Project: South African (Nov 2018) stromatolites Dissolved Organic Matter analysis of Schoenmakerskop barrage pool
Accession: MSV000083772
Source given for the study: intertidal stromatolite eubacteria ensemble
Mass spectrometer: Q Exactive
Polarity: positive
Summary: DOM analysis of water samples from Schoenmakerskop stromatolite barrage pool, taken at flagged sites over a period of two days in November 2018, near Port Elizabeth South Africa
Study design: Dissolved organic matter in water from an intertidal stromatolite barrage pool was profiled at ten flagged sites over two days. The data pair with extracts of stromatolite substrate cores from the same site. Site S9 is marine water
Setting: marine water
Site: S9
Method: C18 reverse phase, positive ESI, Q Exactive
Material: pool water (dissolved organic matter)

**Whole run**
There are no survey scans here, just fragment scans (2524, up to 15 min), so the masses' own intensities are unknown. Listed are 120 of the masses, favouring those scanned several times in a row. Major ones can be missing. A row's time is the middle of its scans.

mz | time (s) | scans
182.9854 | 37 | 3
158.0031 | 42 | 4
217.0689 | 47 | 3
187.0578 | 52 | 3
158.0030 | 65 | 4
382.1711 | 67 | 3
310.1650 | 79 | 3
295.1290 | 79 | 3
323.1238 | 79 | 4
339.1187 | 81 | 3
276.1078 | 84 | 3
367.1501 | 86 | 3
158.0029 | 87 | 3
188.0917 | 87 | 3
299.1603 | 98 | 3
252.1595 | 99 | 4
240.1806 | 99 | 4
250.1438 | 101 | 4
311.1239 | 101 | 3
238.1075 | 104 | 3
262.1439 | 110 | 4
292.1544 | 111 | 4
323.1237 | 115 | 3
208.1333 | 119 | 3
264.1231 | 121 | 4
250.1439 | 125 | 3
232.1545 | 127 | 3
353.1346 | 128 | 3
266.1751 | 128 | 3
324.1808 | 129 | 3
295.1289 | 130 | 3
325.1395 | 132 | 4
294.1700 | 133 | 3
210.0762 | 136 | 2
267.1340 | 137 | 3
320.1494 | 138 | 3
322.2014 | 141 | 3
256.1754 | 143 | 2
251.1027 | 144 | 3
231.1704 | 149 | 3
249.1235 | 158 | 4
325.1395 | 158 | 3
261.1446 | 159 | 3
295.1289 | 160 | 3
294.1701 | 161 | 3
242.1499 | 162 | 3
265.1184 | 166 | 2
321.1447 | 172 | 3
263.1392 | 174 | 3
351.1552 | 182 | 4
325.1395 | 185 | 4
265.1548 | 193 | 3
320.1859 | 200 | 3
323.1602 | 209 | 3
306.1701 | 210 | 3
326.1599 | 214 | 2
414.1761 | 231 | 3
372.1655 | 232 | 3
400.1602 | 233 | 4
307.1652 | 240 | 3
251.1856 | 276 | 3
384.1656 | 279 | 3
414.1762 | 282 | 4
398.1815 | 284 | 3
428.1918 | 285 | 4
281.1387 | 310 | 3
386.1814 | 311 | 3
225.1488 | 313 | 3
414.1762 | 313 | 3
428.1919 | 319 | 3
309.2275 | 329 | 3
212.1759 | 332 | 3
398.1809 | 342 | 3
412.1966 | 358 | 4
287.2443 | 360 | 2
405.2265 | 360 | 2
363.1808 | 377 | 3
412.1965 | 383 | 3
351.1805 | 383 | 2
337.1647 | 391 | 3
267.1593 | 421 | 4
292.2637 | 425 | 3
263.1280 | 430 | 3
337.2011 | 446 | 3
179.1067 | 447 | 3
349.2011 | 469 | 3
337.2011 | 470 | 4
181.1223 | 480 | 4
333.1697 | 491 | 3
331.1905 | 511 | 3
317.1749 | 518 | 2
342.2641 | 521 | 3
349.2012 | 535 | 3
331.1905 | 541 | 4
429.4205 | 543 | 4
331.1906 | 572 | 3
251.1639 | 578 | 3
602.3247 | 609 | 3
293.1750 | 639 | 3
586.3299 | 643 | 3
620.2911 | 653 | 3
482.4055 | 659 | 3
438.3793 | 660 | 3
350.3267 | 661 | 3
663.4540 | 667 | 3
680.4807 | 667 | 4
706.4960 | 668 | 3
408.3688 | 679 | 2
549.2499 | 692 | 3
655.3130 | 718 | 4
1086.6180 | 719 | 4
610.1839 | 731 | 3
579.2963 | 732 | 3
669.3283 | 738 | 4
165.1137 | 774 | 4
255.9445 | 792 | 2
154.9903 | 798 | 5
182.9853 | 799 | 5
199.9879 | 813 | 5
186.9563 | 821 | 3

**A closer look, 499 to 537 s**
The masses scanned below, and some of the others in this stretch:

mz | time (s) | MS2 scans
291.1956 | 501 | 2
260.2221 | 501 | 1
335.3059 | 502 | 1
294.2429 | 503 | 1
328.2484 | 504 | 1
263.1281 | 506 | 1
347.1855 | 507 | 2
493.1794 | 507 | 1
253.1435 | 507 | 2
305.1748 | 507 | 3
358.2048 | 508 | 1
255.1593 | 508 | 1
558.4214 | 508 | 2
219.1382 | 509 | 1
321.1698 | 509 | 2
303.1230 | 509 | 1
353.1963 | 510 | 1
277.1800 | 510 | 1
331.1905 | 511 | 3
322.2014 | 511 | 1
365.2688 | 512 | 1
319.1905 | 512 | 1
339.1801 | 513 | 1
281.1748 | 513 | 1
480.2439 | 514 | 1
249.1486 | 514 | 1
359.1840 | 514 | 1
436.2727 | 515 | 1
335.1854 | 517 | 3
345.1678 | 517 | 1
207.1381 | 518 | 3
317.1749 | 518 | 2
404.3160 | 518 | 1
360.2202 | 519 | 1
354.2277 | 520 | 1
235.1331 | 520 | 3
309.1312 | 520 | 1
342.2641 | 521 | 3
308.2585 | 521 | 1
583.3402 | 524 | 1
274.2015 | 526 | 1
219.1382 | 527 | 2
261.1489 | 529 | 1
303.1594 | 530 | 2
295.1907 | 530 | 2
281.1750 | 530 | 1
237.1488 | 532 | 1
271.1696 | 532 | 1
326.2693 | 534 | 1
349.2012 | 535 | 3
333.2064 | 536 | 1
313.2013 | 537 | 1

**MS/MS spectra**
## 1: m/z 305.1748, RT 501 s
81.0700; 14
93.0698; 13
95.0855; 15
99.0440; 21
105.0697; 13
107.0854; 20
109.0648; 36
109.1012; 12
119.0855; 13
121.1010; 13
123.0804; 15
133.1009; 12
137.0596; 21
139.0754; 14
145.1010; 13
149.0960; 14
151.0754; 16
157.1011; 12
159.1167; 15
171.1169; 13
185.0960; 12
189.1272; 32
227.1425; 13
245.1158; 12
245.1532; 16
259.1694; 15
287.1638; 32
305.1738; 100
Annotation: Composition C18H25O4+; not identified further. Confidence 1.00.
Fragment ions:
- 81.0700 = C6H9+
- 93.0698 = C7H9+
- 95.0855 = C7H11+
- 99.0440 = C5H7O2+
- 105.0697 = C8H9+
- 107.0854 = C8H11+
- 109.0648 = C7H9O+
- 109.1012 = C8H13+
- 119.0855 = C9H11+
- 121.1010 = C9H13+
- 123.0804 = C8H11O+
- 133.1009 = C10H13+
- 137.0596 = C8H9O2+
- 139.0754 = C8H11O2+
- 145.1010 = C11H13+
- 149.0960 = C10H13O+
- 151.0754 = C9H11O2+
- 157.1011 = C12H13+
- 159.1167 = C12H15+
- 171.1169 = C13H15+
- 185.0960 = C13H13O+
- 189.1272 = C13H17O+
- 227.1425 = C16H19O+ (C2H6O3 lost)
- 245.1532 = C16H21O2+ (C2H4O2 lost)
- 259.1694 = C17H23O2+ (CH2O2 lost)
- 287.1638 = C18H23O3+ (H2O lost)
- 305.1738 = precursor

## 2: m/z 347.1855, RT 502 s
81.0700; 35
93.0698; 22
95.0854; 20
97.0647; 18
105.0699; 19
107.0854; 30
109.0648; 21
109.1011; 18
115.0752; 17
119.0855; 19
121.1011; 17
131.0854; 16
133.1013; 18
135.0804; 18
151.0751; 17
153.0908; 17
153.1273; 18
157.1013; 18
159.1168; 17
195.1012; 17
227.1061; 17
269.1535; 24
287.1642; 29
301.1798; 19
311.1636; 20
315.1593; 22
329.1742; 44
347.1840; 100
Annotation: Composition C20H27O5+; not identified further. Confidence 0.99.
Fragment ions:
- 81.0700 = C6H9+
- 93.0698 = C7H9+
- 95.0854 = C7H11+
- 97.0647 = C6H9O+
- 105.0699 = C8H9+
- 107.0854 = C8H11+
- 109.0648 = C7H9O+
- 109.1011 = C8H13+
- 115.0752 = C6H11O2+
- 119.0855 = C9H11+
- 121.1011 = C9H13+
- 131.0854 = C10H11+
- 133.1013 = C10H13+
- 135.0804 = C9H11O+
- 151.0751 = C9H11O2+
- 153.0908 = C9H13O2+
- 153.1273 = C10H17O+
- 157.1013 = C12H13+
- 159.1168 = C12H15+
- 195.1012 = C11H15O3+
- 227.1061 = C15H15O2+
- 269.1535 = C18H21O2+ (C2H6O3 lost)
- 287.1642 = C18H23O3+ (C2H4O2 lost)
- 301.1798 = C19H25O3+ (CH2O2 lost)
- 311.1636 = C20H23O3+ (2 H2O lost)
- 315.1593 = C19H23O4+ (CH4O lost)
- 329.1742 = C20H25O4+ (H2O lost)
- 347.1840 = precursor

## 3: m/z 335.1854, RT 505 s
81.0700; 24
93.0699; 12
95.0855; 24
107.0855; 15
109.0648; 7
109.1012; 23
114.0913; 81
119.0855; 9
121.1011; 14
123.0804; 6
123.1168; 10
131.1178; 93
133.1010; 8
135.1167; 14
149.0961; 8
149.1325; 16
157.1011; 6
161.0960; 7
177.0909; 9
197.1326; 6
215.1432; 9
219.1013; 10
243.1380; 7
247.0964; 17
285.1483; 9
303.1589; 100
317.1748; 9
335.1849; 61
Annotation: Composition C19H27O5+; not identified further. Confidence 0.99.
Fragment ions:
- 81.0700 = C6H9+
- 93.0699 = C7H9+
- 95.0855 = C7H11+
- 107.0855 = C8H11+
- 109.0648 = C7H9O+
- 109.1012 = C8H13+
- 119.0855 = C9H11+
- 121.1011 = C9H13+
- 123.0804 = C8H11O+
- 123.1168 = C9H15+
- 133.1010 = C10H13+
- 135.1167 = C10H15+
- 149.0961 = C10H13O+
- 149.1325 = C11H17+
- 157.1011 = C12H13+
- 161.0960 = C11H13O+
- 177.0909 = C11H13O2+
- 197.1326 = C15H17+
- 215.1432 = C15H19O+
- 219.1013 = C13H15O3+
- 243.1380 = C16H19O2+ (C3H8O3 lost)
- 247.0964 = C14H15O4+ (C5H12O lost)
- 285.1483 = C18H21O3+
- 303.1589 = C18H23O4+ (CH4O lost)
- 317.1748 = C19H25O4+ (H2O lost)
- 335.1849 = precursor

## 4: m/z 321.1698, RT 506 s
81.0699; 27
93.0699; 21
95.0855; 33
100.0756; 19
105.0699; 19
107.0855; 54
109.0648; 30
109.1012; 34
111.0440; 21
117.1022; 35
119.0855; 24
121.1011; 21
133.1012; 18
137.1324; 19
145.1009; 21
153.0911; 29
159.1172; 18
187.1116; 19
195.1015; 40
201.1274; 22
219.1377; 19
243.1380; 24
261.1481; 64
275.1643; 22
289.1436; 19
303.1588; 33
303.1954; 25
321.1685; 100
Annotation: Composition C18H25O5+; not identified further. Confidence 0.94.
Fragment ions:
- 81.0699 = C6H9+
- 93.0699 = C7H9+
- 95.0855 = C7H11+
- 105.0699 = C8H9+
- 107.0855 = C8H11+
- 109.0648 = C7H9O+
- 109.1012 = C8H13+
- 111.0440 = C6H7O2+
- 119.0855 = C9H11+
- 121.1011 = C9H13+
- 133.1012 = C10H13+
- 137.1324 = C10H17+
- 145.1009 = C11H13+
- 153.0911 = C9H13O2+
- 159.1172 = C12H15+
- 187.1116 = C13H15O+
- 195.1015 = C11H15O3+
- 201.1274 = C14H17O+
- 219.1377 = C14H19O2+
- 243.1380 = C16H19O2+ (C2H6O3 lost)
- 261.1481 = C16H21O3+ (C2H4O2 lost)
- 275.1643 = C17H23O3+ (CH2O2 lost)
- 289.1436 = C17H21O4+ (CH4O lost)
- 303.1588 = C18H23O4+ (H2O lost)
- 321.1685 = precursor

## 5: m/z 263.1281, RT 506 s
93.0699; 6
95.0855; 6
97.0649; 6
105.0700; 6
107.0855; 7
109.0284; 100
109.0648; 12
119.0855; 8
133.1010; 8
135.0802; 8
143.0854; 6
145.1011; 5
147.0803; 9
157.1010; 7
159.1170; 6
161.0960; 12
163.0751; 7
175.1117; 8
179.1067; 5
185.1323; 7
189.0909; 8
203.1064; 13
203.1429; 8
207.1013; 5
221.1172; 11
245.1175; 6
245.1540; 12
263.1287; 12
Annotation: Composition C15H19O4+; not identified further. Confidence 1.00.
Fragment ions:
- 93.0699 = C7H9+
- 95.0855 = C7H11+
- 97.0649 = C6H9O+
- 105.0700 = C8H9+
- 107.0855 = C8H11+
- 109.0284 = C6H5O2+
- 109.0648 = C7H9O+
- 119.0855 = C9H11+
- 133.1010 = C10H13+
- 135.0802 = C9H11O+
- 143.0854 = C11H11+
- 145.1011 = C11H13+
- 147.0803 = C10H11O+
- 157.1010 = C12H13+
- 159.1170 = C12H15+
- 161.0960 = C11H13O+
- 163.0751 = C10H11O2+
- 175.1117 = C12H15O+ (C3H4O3 lost)
- 179.1067 = C11H15O2+ (C4H4O2 lost)
- 185.1323 = C14H17+ (CH2O4 lost)
- 189.0909 = C12H13O2+ (C3H6O2 lost)
- 203.1064 = C13H15O2+ (C2H4O2 lost)
- 207.1013 = C12H15O3+ (C3H4O lost)
- 221.1172 = C13H17O3+ (C2H2O lost)
- 245.1175 = C15H17O3+ (H2O lost)
- 263.1287 = precursor

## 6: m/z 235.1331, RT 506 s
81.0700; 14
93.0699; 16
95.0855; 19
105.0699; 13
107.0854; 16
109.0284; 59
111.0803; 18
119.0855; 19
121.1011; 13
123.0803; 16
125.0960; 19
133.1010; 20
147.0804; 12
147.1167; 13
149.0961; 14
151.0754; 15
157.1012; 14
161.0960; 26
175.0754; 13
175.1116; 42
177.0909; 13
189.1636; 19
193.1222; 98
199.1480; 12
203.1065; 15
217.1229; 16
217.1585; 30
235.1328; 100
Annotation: Composition C14H19O3+; not identified further. Confidence 1.00.
Fragment ions:
- 81.0700 = C6H9+
- 93.0699 = C7H9+
- 95.0855 = C7H11+
- 105.0699 = C8H9+
- 107.0854 = C8H11+
- 109.0284 = C6H5O2+
- 111.0803 = C7H11O+
- 119.0855 = C9H11+
- 121.1011 = C9H13+
- 123.0803 = C8H11O+
- 125.0960 = C8H13O+
- 133.1010 = C10H13+
- 147.0804 = C10H11O+ (C4H8O2 lost)
- 147.1167 = C11H15+ (C3H4O3 lost)
- 149.0961 = C10H13O+ (C4H6O2 lost)
- 151.0754 = C9H11O2+ (C5H8O lost)
- 157.1012 = C12H13+ (C2H6O3 lost)
- 161.0960 = C11H13O+ (C3H6O2 lost)
- 175.0754 = C11H11O2+ (C3H8O lost)
- 175.1116 = C12H15O+ (C2H4O2 lost)
- 177.0909 = C11H13O2+ (C3H6O lost)
- 193.1222 = C12H17O2+ (C2H2O lost)
- 203.1065 = C13H15O2+ (CH4O lost)
- 217.1229 = C14H17O2+ (H2O lost)
- 235.1328 = precursor

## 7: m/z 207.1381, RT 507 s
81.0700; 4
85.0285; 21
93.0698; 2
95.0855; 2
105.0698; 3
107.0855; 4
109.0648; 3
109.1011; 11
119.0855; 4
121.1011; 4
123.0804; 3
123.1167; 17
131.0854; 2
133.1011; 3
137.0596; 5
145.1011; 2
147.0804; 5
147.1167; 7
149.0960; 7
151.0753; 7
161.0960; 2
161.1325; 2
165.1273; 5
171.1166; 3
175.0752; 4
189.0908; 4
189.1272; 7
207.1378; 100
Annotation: Composition C13H19O2+; not identified further. Confidence 0.99.
Fragment ions:
- 81.0700 = C6H9+
- 85.0285 = C4H5O2+
- 93.0698 = C7H9+
- 95.0855 = C7H11+
- 105.0698 = C8H9+
- 107.0855 = C8H11+
- 109.0648 = C7H9O+ (C6H10O lost)
- 109.1011 = C8H13+ (C5H6O2 lost)
- 119.0855 = C9H11+ (C4H8O2 lost)
- 121.1011 = C9H13+ (C4H6O2 lost)
- 123.0804 = C8H11O+ (C5H8O lost)
- 123.1167 = C9H15+ (C4H4O2 lost)
- 131.0854 = C10H11+ (C3H8O2 lost)
- 133.1011 = C10H13+ (C3H6O2 lost)
- 137.0596 = C8H9O2+ (C5H10 lost)
- 145.1011 = C11H13+ (C2H6O2 lost)
- 147.0804 = C10H11O+ (C3H8O lost)
- 147.1167 = C11H15+ (C2H4O2 lost)
- 149.0960 = C10H13O+ (C3H6O lost)
- 151.0753 = C9H11O2+ (C4H8 lost)
- 161.0960 = C11H13O+ (C2H6O lost)
- 161.1325 = C12H17+ (CH2O2 lost)
- 165.1273 = C11H17O+ (C2H2O lost)
- 171.1166 = C13H15+ (2 H2O lost)
- 189.1272 = C13H17O+ (H2O lost)
- 207.1378 = precursor

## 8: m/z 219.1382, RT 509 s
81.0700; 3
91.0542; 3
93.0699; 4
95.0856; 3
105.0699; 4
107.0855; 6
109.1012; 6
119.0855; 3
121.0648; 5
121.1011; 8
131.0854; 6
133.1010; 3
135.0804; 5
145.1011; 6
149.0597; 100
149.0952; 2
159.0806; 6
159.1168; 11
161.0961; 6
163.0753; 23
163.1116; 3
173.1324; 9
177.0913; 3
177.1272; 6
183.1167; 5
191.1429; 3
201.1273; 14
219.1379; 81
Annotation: Composition C14H19O2+; not identified further. Confidence 1.00.
Fragment ions:
- 107.0855 = C8H11+
- 109.1012 = C8H13+
- 121.0648 = C8H9O+ (C6H10O lost)
- 121.1011 = C9H13+ (C5H6O2 lost)
- 131.0854 = C10H11+ (C4H8O2 lost)
- 135.0804 = C9H11O+ (C5H8O lost)
- 145.1011 = C11H13+ (C3H6O2 lost)
- 149.0597 = C9H9O2+ (C5H10 lost)
- 159.0806 = C11H11O+ (C3H8O lost)
- 159.1168 = C12H15+ (C2H4O2 lost)
- 161.0961 = C11H13O+ (C3H6O lost)
- 163.0753 = C10H11O2+ (C4H8 lost)
- 173.1324 = C13H17+ (CH2O2 lost)
- 177.1272 = C12H17O+ (C2H2O lost)
- 183.1167 = C14H15+ (2 H2O lost)
- 201.1273 = C14H17O+ (H2O lost)
- 219.1379 = precursor

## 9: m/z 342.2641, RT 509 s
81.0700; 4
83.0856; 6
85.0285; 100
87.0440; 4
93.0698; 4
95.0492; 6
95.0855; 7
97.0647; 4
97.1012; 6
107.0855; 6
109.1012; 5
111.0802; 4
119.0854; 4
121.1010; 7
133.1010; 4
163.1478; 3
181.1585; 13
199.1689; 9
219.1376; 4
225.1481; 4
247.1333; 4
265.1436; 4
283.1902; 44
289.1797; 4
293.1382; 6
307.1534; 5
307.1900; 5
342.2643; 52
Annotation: [M+H]+ of CAR 12:1, C19H35NO4 (rule-based lipid annotation).
Fragment ions:
- 81.0700 = C6H9+
- 83.0856 = C6H11+
- 85.0285 = C4H5O2+
- 87.0440 = C4H7O2+
- 95.0492 = C6H7O+
- 95.0855 = C7H11+
- 97.1012 = C7H13+
- 107.0855 = C8H11+
- 109.1012 = C8H13+
- 111.0802 = C7H11O+
- 121.1010 = C9H13+
- 181.1585 = C12H21O+
- 199.1689 = C12H23O2+
- 225.1481 = C13H21O3+
- 283.1902 = C16H27O4+ (C3H9N lost)
- 342.2643 = precursor

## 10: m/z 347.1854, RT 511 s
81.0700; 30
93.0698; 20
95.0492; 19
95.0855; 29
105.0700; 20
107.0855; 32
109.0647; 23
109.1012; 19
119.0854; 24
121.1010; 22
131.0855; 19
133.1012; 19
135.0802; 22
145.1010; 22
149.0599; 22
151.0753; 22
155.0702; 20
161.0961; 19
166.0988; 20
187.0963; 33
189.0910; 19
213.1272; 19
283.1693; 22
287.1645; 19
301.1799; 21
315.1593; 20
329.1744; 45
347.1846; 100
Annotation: Composition C20H27O5+; not identified further. Confidence 0.99.
Fragment ions:
- 81.0700 = C6H9+
- 93.0698 = C7H9+
- 95.0492 = C6H7O+
- 95.0855 = C7H11+
- 105.0700 = C8H9+
- 107.0855 = C8H11+
- 109.0647 = C7H9O+
- 109.1012 = C8H13+
- 119.0854 = C9H11+
- 121.1010 = C9H13+
- 131.0855 = C10H11+
- 133.1012 = C10H13+
- 135.0802 = C9H11O+
- 145.1010 = C11H13+
- 149.0599 = C9H9O2+
- 151.0753 = C9H11O2+
- 155.0702 = C8H11O3+
- 161.0961 = C11H13O+
- 166.0988 = C10H14O2+•
- 187.0963 = C9H15O4+
- 189.0910 = C12H13O2+
- 213.1272 = C15H17O+
- 283.1693 = C19H23O2+ (CH2O2 + H2O lost)
- 287.1645 = C18H23O3+ (C2H4O2 lost)
- 301.1799 = C19H25O3+ (CH2O2 lost)
- 315.1593 = C19H23O4+ (CH4O lost)
- 329.1744 = C20H25O4+ (H2O lost)
- 347.1846 = precursor

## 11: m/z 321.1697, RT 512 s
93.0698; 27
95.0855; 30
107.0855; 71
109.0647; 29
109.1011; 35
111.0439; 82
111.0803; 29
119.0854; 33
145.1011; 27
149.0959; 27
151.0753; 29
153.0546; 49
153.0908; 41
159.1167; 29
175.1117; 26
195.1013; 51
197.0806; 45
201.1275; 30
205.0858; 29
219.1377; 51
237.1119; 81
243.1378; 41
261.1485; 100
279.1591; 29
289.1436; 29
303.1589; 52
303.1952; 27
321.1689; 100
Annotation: Composition C18H25O5+; not identified further. Confidence 1.00.
Fragment ions:
- 93.0698 = C7H9+
- 95.0855 = C7H11+
- 107.0855 = C8H11+
- 109.0647 = C7H9O+
- 109.1011 = C8H13+
- 111.0439 = C6H7O2+
- 111.0803 = C7H11O+
- 119.0854 = C9H11+
- 145.1011 = C11H13+
- 149.0959 = C10H13O+
- 151.0753 = C9H11O2+
- 153.0546 = C8H9O3+
- 153.0908 = C9H13O2+
- 159.1167 = C12H15+
- 175.1117 = C12H15O+
- 195.1013 = C11H15O3+
- 197.0806 = C10H13O4+
- 201.1275 = C14H17O+
- 205.0858 = C12H13O3+
- 219.1377 = C14H19O2+
- 237.1119 = C13H17O4+ (C5H8O lost)
- 243.1378 = C16H19O2+ (C2H6O3 lost)
- 261.1485 = C16H21O3+ (C2H4O2 lost)
- 279.1591 = C16H23O4+ (C2H2O lost)
- 289.1436 = C17H21O4+ (CH4O lost)
- 303.1589 = C18H23O4+ (H2O lost)
- 321.1689 = precursor

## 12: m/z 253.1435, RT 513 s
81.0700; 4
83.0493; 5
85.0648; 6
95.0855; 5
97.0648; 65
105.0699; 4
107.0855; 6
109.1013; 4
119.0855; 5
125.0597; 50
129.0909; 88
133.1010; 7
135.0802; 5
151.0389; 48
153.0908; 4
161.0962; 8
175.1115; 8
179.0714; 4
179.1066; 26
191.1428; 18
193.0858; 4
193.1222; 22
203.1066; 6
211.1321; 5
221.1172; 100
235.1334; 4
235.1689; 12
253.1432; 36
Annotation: Composition C14H21O4+; not identified further. Confidence 1.00.
Fragment ions:
- 83.0493 = C5H7O+
- 85.0648 = C5H9O+
- 95.0855 = C7H11+
- 97.0648 = C6H9O+
- 105.0699 = C8H9+
- 107.0855 = C8H11+
- 119.0855 = C9H11+
- 125.0597 = C7H9O2+
- 129.0909 = C7H13O2+
- 133.1010 = C10H13+
- 135.0802 = C9H11O+
- 151.0389 = C8H7O3+
- 153.0908 = C9H13O2+
- 161.0962 = C11H13O+ (C3H8O3 lost)
- 175.1115 = C12H15O+ (C2H6O3 lost)
- 179.1066 = C11H15O2+ (C3H6O2 lost)
- 191.1428 = C13H19O+ (CH2O3 lost)
- 193.1222 = C12H17O2+ (C2H4O2 lost)
- 203.1066 = C13H15O2+
- 211.1321 = C12H19O3+ (C2H2O lost)
- 221.1172 = C13H17O3+ (CH4O lost)
- 253.1432 = precursor

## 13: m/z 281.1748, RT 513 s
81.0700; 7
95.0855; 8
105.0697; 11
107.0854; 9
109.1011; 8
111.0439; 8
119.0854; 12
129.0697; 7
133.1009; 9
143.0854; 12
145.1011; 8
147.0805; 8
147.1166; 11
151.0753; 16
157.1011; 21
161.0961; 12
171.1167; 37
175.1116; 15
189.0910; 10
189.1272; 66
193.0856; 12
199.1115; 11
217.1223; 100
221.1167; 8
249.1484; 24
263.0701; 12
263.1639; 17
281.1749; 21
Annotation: Ion C16H25O4+, likely [M+H]+ of C16H24O4; structure open. Confidence 0.97.
Fragment ions:
- 81.0700 = C6H9+
- 95.0855 = C7H11+
- 105.0697 = C8H9+
- 107.0854 = C8H11+
- 109.1011 = C8H13+
- 111.0439 = C6H7O2+
- 119.0854 = C9H11+
- 129.0697 = C10H9+
- 133.1009 = C10H13+
- 143.0854 = C11H11+
- 145.1011 = C11H13+
- 147.0805 = C10H11O+
- 147.1166 = C11H15+
- 151.0753 = C9H11O2+
- 161.0961 = C11H13O+
- 171.1167 = C13H15+
- 175.1116 = C12H15O+
- 189.1272 = C13H17O+ (C3H8O3 lost)
- 193.0856 = C11H13O3+ (C5H12O lost)
- 199.1115 = C14H15O+
- 217.1223 = C14H17O2+
- 221.1167 = C13H17O3+ (C3H8O lost)
- 249.1484 = C15H21O3+ (CH4O lost)
- 263.1639 = C16H23O3+ (H2O lost)
- 281.1749 = precursor

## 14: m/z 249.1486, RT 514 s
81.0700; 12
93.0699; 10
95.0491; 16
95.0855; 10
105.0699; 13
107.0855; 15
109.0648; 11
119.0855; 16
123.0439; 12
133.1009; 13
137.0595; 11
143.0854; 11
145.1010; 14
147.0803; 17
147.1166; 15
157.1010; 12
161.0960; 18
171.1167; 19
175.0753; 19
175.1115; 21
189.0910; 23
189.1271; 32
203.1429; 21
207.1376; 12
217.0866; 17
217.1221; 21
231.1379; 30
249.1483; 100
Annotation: Composition C15H21O3+; not identified further. Confidence 1.00.
Fragment ions:
- 81.0700 = C6H9+
- 93.0699 = C7H9+
- 95.0491 = C6H7O+
- 95.0855 = C7H11+
- 105.0699 = C8H9+
- 107.0855 = C8H11+
- 109.0648 = C7H9O+
- 119.0855 = C9H11+
- 123.0439 = C7H7O2+
- 133.1009 = C10H13+
- 137.0595 = C8H9O2+
- 143.0854 = C11H11+
- 145.1010 = C11H13+
- 147.0803 = C10H11O+
- 147.1166 = C11H15+
- 157.1010 = C12H13+ (C3H8O3 lost)
- 161.0960 = C11H13O+ (C4H8O2 lost)
- 171.1167 = C13H15+ (C2H6O3 lost)
- 175.0753 = C11H11O2+ (C4H10O lost)
- 175.1115 = C12H15O+ (C3H6O2 lost)
- 189.0910 = C12H13O2+ (C3H8O lost)
- 189.1271 = C13H17O+ (C2H4O2 lost)
- 203.1429 = C14H19O+ (CH2O2 lost)
- 207.1376 = C13H19O2+ (C2H2O lost)
- 217.1221 = C14H17O2+ (CH4O lost)
- 231.1379 = C15H19O2+ (H2O lost)
- 249.1483 = precursor

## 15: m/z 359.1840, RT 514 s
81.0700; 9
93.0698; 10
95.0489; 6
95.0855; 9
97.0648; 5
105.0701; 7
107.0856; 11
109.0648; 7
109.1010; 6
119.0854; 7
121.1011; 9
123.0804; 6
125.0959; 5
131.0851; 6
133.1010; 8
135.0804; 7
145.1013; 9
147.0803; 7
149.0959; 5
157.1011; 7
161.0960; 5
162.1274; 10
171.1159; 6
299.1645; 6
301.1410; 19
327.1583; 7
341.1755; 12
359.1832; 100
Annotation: Best ion formula, uncertain: C19H28NaO5+. This ion alone may not settle the call. Confidence 0.87.
Fragment ions:
- 81.0700 = C6H9+
- 93.0698 = C7H9+
- 95.0489 = C6H7O+
- 95.0855 = C7H11+
- 97.0648 = C6H9O+
- 105.0701 = C8H9+
- 107.0856 = C8H11+
- 109.0648 = C7H9O+
- 109.1010 = C8H13+
- 119.0854 = C9H11+
- 121.1011 = C9H13+
- 123.0804 = C8H11O+
- 125.0959 = C8H13O+
- 131.0851 = C10H11+
- 133.1010 = C10H13+
- 135.0804 = C9H11O+
- 145.1013 = C11H13+
- 147.0803 = C10H11O+
- 149.0959 = C10H13O+
- 157.1011 = C12H13+
- 161.0960 = C11H13O+
- 171.1159 = C13H15+
- 299.1645 = C19H23O3+
- 301.1410 = C16H22NaO4+ (C3H6O lost)
- 359.1832 = precursor

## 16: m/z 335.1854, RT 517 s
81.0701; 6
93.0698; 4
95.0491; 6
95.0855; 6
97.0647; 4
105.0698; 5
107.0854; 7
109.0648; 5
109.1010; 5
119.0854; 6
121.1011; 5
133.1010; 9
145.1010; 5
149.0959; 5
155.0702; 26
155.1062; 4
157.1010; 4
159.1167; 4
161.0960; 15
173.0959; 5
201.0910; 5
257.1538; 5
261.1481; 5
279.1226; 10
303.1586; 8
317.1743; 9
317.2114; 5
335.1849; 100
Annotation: Composition C19H27O5+; not identified further. Confidence 0.99.
Fragment ions:
- 81.0701 = C6H9+
- 93.0698 = C7H9+
- 95.0491 = C6H7O+
- 95.0855 = C7H11+
- 97.0647 = C6H9O+
- 105.0698 = C8H9+
- 107.0854 = C8H11+
- 109.0648 = C7H9O+
- 109.1010 = C8H13+
- 119.0854 = C9H11+
- 121.1011 = C9H13+
- 133.1010 = C10H13+
- 145.1010 = C11H13+
- 149.0959 = C10H13O+
- 155.0702 = C8H11O3+
- 155.1062 = C9H15O2+
- 157.1010 = C12H13+
- 159.1167 = C12H15+
- 161.0960 = C11H13O+
- 173.0959 = C12H13O+
- 201.0910 = C13H13O2+
- 257.1538 = C17H21O2+ (C2H6O3 lost)
- 261.1481 = C16H21O3+ (C3H6O2 lost)
- 279.1226 = C15H19O5+ (C4H8 lost)
- 303.1586 = C18H23O4+ (CH4O lost)
- 317.1743 = C19H25O4+ (H2O lost)
- 335.1849 = precursor

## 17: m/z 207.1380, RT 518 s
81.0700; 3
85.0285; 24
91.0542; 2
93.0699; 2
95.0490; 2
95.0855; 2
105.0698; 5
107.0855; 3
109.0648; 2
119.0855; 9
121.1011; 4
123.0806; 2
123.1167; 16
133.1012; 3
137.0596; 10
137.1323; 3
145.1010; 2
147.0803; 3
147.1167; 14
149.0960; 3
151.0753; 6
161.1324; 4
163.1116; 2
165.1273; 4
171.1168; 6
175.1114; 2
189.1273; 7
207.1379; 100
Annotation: Composition C13H19O2+; not identified further. Confidence 1.00.
Fragment ions:
- 81.0700 = C6H9+
- 85.0285 = C4H5O2+
- 91.0542 = C7H7+
- 93.0699 = C7H9+
- 95.0490 = C6H7O+
- 95.0855 = C7H11+
- 105.0698 = C8H9+
- 107.0855 = C8H11+
- 109.0648 = C7H9O+ (C6H10O lost)
- 119.0855 = C9H11+ (C4H8O2 lost)
- 121.1011 = C9H13+ (C4H6O2 lost)
- 123.0806 = C8H11O+ (C5H8O lost)
- 123.1167 = C9H15+ (C4H4O2 lost)
- 133.1012 = C10H13+ (C3H6O2 lost)
- 137.0596 = C8H9O2+ (C5H10 lost)
- 137.1323 = C10H17+ (C3H2O2 lost)
- 145.1010 = C11H13+ (C2H6O2 lost)
- 147.0803 = C10H11O+ (C3H8O lost)
- 147.1167 = C11H15+ (C2H4O2 lost)
- 149.0960 = C10H13O+ (C3H6O lost)
- 151.0753 = C9H11O2+ (C4H8 lost)
- 161.1324 = C12H17+ (CH2O2 lost)
- 163.1116 = C11H15O+ (C2H4O lost)
- 165.1273 = C11H17O+ (C2H2O lost)
- 171.1168 = C13H15+ (2 H2O lost)
- 175.1114 = C12H15O+ (CH4O lost)
- 189.1273 = C13H17O+ (H2O lost)
- 207.1379 = precursor

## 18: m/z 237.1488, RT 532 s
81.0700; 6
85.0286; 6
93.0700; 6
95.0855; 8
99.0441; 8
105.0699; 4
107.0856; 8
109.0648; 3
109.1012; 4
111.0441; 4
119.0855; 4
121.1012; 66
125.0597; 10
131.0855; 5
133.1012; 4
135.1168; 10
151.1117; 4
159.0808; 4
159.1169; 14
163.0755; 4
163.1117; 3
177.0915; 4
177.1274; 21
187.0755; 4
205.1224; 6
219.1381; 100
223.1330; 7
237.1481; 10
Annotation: Ion C14H21O3+, likely [M+H]+ of C14H20O3; structure open. Confidence 0.83.
Fragment ions:
- 81.0700 = C6H9+
- 85.0286 = C4H5O2+
- 93.0700 = C7H9+
- 95.0855 = C7H11+
- 99.0441 = C5H7O2+
- 105.0699 = C8H9+
- 107.0856 = C8H11+
- 121.1012 = C9H13+
- 125.0597 = C7H9O2+
- 131.0855 = C10H11+
- 133.1012 = C10H13+
- 135.1168 = C10H15+
- 159.1169 = C12H15+ (C2H6O3 lost)
- 163.0755 = C10H11O2+ (C4H10O lost)
- 177.0915 = C11H13O2+ (C3H8O lost)
- 177.1274 = C12H17O+ (C2H4O2 lost)
- 205.1224 = C13H17O2+ (CH4O lost)
- 219.1381 = C14H19O2+ (H2O lost)
- 223.1330 = C13H19O3+ (CH2 lost)
- 237.1481 = precursor

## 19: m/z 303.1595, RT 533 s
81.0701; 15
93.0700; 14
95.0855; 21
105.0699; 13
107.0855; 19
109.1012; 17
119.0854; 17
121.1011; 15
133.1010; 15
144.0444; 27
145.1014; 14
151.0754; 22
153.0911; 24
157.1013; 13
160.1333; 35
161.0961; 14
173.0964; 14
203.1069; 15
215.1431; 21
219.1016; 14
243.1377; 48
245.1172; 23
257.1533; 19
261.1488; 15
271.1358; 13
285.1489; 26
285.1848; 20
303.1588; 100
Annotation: Composition C18H23O4+; not identified further. Confidence 0.99.
Fragment ions:
- 81.0701 = C6H9+
- 93.0700 = C7H9+
- 95.0855 = C7H11+
- 105.0699 = C8H9+
- 107.0855 = C8H11+
- 109.1012 = C8H13+
- 119.0854 = C9H11+
- 121.1011 = C9H13+
- 133.1010 = C10H13+
- 145.1014 = C11H13+
- 151.0754 = C9H11O2+
- 153.0911 = C9H13O2+
- 157.1013 = C12H13+
- 161.0961 = C11H13O+
- 173.0964 = C12H13O+
- 203.1069 = C13H15O2+
- 215.1431 = C15H19O+ (C3H4O3 lost)
- 219.1016 = C13H15O3+ (C5H8O lost)
- 243.1377 = C16H19O2+ (C2H4O2 lost)
- 245.1172 = C15H17O3+ (C3H6O lost)
- 257.1533 = C17H21O2+ (CH2O2 lost)
- 261.1488 = C16H21O3+ (C2H2O lost)
- 285.1489 = C18H21O3+ (H2O lost)
- 303.1588 = precursor

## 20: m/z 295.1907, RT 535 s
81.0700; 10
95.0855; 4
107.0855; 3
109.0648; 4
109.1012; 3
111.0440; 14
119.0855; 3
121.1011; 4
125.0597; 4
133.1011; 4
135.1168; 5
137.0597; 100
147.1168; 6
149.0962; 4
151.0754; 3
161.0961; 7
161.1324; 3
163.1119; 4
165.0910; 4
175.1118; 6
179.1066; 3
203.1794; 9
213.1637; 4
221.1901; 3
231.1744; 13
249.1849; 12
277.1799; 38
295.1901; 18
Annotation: Composition C17H27O4+; not identified further. Confidence 0.99.
Fragment ions:
- 81.0700 = C6H9+
- 95.0855 = C7H11+
- 109.0648 = C7H9O+
- 111.0440 = C6H7O2+
- 121.1011 = C9H13+
- 135.1168 = C10H15+
- 137.0597 = C8H9O2+
- 147.1168 = C11H15+
- 149.0962 = C10H13O+
- 161.0961 = C11H13O+
- 175.1118 = C12H15O+
- 203.1794 = C15H23+ (C2H4O4 lost)
- 213.1637 = C16H21+
- 231.1744 = C16H23O+ (CH2O2 + H2O lost)
- 249.1849 = C16H25O2+ (CH2O2 lost)
- 277.1799 = C17H25O3+ (H2O lost)
- 295.1901 = precursor

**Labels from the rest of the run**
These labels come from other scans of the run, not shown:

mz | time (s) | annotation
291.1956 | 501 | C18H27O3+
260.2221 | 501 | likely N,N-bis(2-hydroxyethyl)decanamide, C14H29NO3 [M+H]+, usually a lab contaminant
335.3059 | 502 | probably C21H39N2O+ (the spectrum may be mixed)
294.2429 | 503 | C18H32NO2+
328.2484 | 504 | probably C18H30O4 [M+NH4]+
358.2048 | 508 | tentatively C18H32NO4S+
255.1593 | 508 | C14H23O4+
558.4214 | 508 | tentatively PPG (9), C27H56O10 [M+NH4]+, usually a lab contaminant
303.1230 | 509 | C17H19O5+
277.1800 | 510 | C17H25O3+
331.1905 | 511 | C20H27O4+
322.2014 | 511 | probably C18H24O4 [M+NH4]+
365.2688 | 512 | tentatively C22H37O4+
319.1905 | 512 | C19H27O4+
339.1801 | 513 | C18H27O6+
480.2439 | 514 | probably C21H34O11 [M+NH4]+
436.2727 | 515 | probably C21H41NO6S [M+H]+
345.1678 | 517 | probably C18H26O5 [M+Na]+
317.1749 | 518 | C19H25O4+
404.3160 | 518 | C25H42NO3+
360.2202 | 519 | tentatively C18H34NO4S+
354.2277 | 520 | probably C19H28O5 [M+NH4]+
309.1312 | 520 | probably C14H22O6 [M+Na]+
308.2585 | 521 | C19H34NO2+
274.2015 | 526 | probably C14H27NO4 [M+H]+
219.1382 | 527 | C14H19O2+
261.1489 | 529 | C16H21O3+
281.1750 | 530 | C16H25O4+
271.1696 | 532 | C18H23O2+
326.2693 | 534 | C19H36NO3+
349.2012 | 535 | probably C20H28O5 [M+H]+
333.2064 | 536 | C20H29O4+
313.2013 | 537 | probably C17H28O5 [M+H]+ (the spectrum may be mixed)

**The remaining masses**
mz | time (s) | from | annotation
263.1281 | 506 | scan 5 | C15H19O4+
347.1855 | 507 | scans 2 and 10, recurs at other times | C20H27O5+ (perhaps background, or a peak's tail)
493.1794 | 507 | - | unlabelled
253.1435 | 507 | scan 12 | C14H21O4+
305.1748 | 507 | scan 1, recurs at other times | C18H25O4+ (perhaps background, or a peak's tail)
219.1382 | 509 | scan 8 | C14H19O2+
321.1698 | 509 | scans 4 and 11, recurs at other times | C18H25O5+ (perhaps background, or a peak's tail)
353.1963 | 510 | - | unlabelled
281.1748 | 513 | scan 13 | probably C16H24O4 [M+H]+
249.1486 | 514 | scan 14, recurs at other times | C15H21O3+ (perhaps background, or a peak's tail)
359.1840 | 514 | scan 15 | tentatively C19H28NaO5+
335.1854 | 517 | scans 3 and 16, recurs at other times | C19H27O5+ (perhaps background, or a peak's tail)
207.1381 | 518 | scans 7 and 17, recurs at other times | C13H19O2+ (perhaps background, or a peak's tail)
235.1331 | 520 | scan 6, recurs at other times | C14H19O3+ (perhaps background, or a peak's tail)
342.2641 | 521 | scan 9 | CAR 12:1, C19H35NO4 [M+H]+
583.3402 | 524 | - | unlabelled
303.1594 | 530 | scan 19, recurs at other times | C18H23O4+ (perhaps background, or a peak's tail)
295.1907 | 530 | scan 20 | C17H27O4+
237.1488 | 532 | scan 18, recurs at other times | probably C14H20O3 [M+H]+ (perhaps background, or a peak's tail)